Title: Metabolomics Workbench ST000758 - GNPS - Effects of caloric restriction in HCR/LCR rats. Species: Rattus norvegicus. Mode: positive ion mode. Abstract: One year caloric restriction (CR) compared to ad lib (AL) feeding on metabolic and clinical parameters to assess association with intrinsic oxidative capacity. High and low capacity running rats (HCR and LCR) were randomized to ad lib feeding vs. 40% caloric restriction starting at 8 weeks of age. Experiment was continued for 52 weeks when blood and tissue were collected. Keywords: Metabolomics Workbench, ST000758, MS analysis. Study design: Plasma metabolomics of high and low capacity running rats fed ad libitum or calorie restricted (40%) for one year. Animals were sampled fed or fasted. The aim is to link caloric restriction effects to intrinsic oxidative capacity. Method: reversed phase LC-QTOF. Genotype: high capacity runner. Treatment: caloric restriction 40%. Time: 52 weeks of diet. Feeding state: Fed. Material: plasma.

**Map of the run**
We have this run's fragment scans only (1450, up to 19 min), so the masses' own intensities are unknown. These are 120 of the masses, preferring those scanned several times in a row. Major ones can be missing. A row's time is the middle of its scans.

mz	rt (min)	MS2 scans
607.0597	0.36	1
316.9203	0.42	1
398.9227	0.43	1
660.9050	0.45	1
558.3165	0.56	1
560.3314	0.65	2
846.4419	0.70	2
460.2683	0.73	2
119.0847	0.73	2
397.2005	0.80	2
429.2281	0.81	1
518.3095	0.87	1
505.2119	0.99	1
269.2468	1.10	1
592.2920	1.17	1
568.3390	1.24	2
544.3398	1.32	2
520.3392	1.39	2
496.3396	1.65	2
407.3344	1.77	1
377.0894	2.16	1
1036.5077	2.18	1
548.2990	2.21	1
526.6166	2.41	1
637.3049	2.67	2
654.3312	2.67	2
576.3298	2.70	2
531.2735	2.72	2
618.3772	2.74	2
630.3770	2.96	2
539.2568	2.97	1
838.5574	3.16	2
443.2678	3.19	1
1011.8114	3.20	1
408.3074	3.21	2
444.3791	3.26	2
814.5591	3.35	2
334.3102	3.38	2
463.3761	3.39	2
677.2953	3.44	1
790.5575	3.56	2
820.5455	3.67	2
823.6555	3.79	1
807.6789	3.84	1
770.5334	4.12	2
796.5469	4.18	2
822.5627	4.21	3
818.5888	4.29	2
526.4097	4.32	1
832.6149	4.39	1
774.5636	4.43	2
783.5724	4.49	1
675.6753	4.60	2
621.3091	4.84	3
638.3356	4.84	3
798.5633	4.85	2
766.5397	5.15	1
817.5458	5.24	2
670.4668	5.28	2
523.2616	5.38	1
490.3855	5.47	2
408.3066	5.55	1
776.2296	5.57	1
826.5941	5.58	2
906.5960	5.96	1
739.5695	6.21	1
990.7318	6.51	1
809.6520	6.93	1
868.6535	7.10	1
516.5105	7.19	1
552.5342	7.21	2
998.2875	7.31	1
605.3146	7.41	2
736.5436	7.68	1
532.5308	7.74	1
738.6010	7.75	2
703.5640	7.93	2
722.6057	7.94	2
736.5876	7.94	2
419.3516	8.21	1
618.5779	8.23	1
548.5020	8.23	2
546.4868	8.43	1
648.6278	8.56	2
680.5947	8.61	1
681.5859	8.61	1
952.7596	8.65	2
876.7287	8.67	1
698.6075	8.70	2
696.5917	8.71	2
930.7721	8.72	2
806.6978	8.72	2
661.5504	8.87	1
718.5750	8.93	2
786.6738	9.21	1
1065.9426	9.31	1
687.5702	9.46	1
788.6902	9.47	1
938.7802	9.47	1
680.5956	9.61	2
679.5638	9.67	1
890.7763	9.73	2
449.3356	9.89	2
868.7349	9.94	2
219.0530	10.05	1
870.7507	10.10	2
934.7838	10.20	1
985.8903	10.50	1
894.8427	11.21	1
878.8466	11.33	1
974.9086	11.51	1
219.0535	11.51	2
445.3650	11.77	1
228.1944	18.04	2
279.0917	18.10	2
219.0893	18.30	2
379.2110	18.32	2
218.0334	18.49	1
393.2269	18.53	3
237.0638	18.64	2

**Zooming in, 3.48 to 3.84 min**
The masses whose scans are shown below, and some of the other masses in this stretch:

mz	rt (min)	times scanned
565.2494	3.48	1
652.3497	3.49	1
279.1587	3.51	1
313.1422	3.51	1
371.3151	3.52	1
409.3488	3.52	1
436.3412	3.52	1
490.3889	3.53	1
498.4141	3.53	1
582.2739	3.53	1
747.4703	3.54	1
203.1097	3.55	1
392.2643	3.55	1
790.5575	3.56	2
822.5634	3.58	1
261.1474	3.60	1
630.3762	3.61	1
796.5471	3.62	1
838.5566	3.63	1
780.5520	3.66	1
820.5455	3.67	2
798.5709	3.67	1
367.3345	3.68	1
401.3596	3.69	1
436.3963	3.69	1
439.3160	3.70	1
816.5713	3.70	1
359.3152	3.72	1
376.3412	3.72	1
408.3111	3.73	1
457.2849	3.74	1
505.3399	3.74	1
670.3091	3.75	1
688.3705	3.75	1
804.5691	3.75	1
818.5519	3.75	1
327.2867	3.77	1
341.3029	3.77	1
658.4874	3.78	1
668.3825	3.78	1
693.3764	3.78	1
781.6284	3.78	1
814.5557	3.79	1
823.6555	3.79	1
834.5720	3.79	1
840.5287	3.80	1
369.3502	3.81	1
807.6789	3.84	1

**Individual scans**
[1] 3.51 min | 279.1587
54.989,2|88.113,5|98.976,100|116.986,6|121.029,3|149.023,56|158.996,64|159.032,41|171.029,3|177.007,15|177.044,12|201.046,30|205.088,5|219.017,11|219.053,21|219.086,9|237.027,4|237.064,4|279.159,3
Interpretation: Reads as calcium adduct ion (CaC10H27N2O4+).

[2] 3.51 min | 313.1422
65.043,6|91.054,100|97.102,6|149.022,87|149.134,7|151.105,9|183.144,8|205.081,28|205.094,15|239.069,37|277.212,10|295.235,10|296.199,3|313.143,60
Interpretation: [M+H]+ of C19H20O4; probably Benzyl butyl phthalate, CCCCOC(=O)c1ccccc1C(=O)OCc1ccccc1 or a near isomer. Likely class: Benzene and substituted derivatives. A better scan would help confirm this.
Assigned peaks:
m/z 91.054 C7H7+
m/z 239.069 C15H11O3+
m/z 313.143 C19H21O4+ (precursor)

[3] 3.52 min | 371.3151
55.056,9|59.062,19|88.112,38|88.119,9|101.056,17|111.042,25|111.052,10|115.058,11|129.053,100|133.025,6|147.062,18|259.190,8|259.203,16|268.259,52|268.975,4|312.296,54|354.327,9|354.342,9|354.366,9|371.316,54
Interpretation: Ion formula C22H43O4+; adduct and structure open. A better scan would help confirm this.

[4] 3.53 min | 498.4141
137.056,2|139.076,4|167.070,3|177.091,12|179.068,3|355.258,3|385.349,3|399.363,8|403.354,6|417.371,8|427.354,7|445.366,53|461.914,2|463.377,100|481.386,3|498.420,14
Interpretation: Ion C29H56NO5+, likely [M+NH4]+ of C29H52O5; structure open.
Assigned peaks:
m/z 177.091 C11H13O2+
m/z 399.363 C28H47O+
m/z 417.371 C28H49O2+
m/z 445.366 C29H49O3+
m/z 463.377 C29H51O4+
m/z 498.420 C29H56NO5+ (precursor)

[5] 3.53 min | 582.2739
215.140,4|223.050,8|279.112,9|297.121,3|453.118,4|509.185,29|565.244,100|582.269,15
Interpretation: Tentative composition C29H46NO7P2+.

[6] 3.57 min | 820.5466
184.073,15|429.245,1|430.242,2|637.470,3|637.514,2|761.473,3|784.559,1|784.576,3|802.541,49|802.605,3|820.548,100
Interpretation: Tentative composition C44H80NNaO9P+. Another ion of the same compound would help confirm this.

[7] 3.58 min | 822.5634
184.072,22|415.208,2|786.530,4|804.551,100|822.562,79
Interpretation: Probably PC 38:6;O, C46H80NO9P, as [M+H]+.
Assigned peaks:
m/z 184.072 C5H15NO4P+
m/z 804.551 C46H79NO8P+
m/z 822.562 C46H81NO9P+ (precursor)

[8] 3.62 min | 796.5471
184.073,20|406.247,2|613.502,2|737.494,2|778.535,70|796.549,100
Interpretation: Ion C44H79NO9P+, likely [M+H]+ of C44H78NO9P; structure open. A better scan would help confirm this.
Assigned peaks:
m/z 184.073 C5H15NO4P+
m/z 778.535 C44H77NO8P+
m/z 796.549 C44H79NO9P+ (precursor)

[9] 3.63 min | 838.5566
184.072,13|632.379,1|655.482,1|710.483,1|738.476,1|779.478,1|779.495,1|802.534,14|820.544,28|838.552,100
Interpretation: Precursor loses H2O to 820.544, 2 H2O to 802.534.

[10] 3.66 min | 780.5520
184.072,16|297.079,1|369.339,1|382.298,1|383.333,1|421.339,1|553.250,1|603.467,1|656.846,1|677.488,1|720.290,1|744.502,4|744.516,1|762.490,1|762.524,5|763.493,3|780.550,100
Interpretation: Ion formula C44H79NO8P+; adduct and structure open.

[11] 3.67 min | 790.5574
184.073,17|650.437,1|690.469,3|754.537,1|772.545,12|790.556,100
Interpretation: Tentative composition C42H81NO10P+. Likely class: Glycerophospholipids.
Assigned peaks:
m/z 184.073 C5H15NO4P+
m/z 650.437 C33H65NO9P+
m/z 690.469 C36H69NO9P+
m/z 754.537 C42H77NO8P+
m/z 772.545 C42H79NO9P+
m/z 790.556 C42H81NO10P+ (precursor)

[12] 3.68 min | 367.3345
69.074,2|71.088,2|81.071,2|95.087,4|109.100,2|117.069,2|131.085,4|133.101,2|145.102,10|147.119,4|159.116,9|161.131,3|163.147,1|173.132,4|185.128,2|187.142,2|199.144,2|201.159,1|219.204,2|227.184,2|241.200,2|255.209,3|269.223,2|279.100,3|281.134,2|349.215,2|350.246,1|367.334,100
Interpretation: Ion formula C27H43+; adduct and structure open.

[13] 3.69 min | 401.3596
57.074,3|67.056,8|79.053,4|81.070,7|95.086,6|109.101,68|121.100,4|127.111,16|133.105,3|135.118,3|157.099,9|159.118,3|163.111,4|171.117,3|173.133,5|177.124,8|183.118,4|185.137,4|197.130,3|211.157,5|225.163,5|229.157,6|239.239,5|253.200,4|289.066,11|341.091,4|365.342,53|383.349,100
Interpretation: Precursor loses H2O to 383.349. Small ions: 109.101 C8H13+, 95.086 C7H11+, 81.070 C6H9+.

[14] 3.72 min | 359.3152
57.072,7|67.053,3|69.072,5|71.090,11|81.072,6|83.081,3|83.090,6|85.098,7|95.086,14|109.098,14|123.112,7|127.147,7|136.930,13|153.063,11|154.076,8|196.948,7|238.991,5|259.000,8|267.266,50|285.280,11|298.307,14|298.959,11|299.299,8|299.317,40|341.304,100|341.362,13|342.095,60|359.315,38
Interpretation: Ion formula C21H43O4+; adduct and structure open. A better scan would help confirm this.

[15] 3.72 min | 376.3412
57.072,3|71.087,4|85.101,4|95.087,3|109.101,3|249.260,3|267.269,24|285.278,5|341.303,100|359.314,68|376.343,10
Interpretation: Ion C21H46NO4+, likely [M+NH4]+ of C21H42O4; structure open. Likely class: Glycerolipids.
Assigned peaks:
m/z 267.269 C18H35O+
m/z 285.278 C18H37O2+
m/z 341.303 C21H41O3+
m/z 359.314 C21H43O4+
m/z 376.343 C21H46NO4+ (precursor)

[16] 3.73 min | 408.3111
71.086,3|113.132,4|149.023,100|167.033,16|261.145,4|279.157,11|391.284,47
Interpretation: Ion C24H42NO4+, likely [M+NH4]+ of C24H38O4; structure open. Likely class: Benzene and substituted derivatives.
Assigned peaks:
m/z 149.023 C8H5O3+
m/z 167.033 C8H7O4+
m/z 391.284 C24H39O4+

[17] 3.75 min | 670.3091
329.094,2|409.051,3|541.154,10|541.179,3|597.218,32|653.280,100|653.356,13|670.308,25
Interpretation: Unassigned.

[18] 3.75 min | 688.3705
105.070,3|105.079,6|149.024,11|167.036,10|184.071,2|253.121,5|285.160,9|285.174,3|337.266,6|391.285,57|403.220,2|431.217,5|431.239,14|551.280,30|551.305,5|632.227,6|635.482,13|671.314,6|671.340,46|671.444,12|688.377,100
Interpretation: Ranked ion formulas (unconfirmed): C40H51FN3O6+ 0.09. Small ions: 105.070 C8H9+.

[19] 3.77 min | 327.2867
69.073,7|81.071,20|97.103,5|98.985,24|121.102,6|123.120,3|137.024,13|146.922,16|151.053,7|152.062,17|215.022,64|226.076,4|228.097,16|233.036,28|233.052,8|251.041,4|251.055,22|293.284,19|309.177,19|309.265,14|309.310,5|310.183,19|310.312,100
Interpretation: Small ions: 121.102 C9H13+, 81.071 C6H9+.

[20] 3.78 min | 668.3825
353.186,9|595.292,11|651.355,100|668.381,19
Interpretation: Ranked ion formulas (unconfirmed): C29H59NNaO14+ 0.37. Precursor loses NH3 to 651.355.

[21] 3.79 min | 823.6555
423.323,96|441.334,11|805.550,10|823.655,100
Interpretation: Tentative composition C54H88NaO4+.
Assigned peaks:
m/z 423.323 C27H44NaO2+
m/z 823.655 C54H88NaO4+ (precursor)

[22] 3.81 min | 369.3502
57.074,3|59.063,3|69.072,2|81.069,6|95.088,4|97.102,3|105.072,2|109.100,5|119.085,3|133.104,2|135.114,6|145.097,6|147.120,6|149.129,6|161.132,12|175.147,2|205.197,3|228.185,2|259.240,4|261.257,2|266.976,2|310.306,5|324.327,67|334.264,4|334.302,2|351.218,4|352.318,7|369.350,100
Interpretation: Tentative composition C27H45+.

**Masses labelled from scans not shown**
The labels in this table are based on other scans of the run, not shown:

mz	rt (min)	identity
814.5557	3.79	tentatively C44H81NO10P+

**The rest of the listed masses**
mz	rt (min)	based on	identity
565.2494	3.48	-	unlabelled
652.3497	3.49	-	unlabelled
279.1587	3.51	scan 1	probably a calcium adduct ion
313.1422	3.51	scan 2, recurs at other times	likely Benzyl butyl phthalate or an isomer, C19H20O4 [M+H]+, usually a lab contaminant (perhaps background, or a peak's tail)
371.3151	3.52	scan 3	probably C22H43O4+
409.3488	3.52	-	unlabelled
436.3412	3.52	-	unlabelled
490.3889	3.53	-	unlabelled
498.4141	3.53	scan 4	probably C29H52O5 [M+NH4]+
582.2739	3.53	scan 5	tentatively C29H46NO7P2+
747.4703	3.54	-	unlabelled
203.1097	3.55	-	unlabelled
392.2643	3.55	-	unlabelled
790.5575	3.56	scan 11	tentatively C42H81NO10P+
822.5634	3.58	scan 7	likely PC 38:6;O, C46H80NO9P [M+H]+
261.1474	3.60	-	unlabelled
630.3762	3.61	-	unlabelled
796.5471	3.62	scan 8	probably C44H78NO9P [M+H]+
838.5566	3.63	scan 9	unlabelled
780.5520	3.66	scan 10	probably C44H79NO8P+
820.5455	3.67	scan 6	tentatively C44H80NNaO9P+
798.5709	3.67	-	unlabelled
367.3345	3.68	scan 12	probably C27H43+
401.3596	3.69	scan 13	unlabelled
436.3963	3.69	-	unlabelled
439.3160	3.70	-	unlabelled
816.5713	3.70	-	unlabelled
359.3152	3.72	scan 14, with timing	probably [M+H]+ of the molecule that gives 376.3412 (C21H42O4)
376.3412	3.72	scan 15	probably C21H42O4 [M+NH4]+
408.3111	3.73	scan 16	probably C24H38O4 [M+NH4]+
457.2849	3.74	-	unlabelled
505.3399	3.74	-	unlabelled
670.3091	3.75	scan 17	unlabelled
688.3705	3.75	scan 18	unlabelled
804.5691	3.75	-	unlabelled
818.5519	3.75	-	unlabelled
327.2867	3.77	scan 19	unlabelled
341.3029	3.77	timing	probably [M+H-H2O]+ of the molecule that gives 376.3412 (C21H42O4)
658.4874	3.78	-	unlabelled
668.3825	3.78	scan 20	unlabelled
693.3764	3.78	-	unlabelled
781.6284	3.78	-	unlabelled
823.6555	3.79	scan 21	tentatively C54H88NaO4+
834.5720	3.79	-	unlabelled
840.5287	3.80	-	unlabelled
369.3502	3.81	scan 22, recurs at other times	tentatively C27H45+ (perhaps background, or a peak's tail)
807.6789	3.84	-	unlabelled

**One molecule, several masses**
- At 3.72 min, 3 masses probably come from one molecule, C21H42O4: 376.3412 [M+NH4]+, 359.3152 [M+H]+ and 341.3029 [M+H-H2O]+.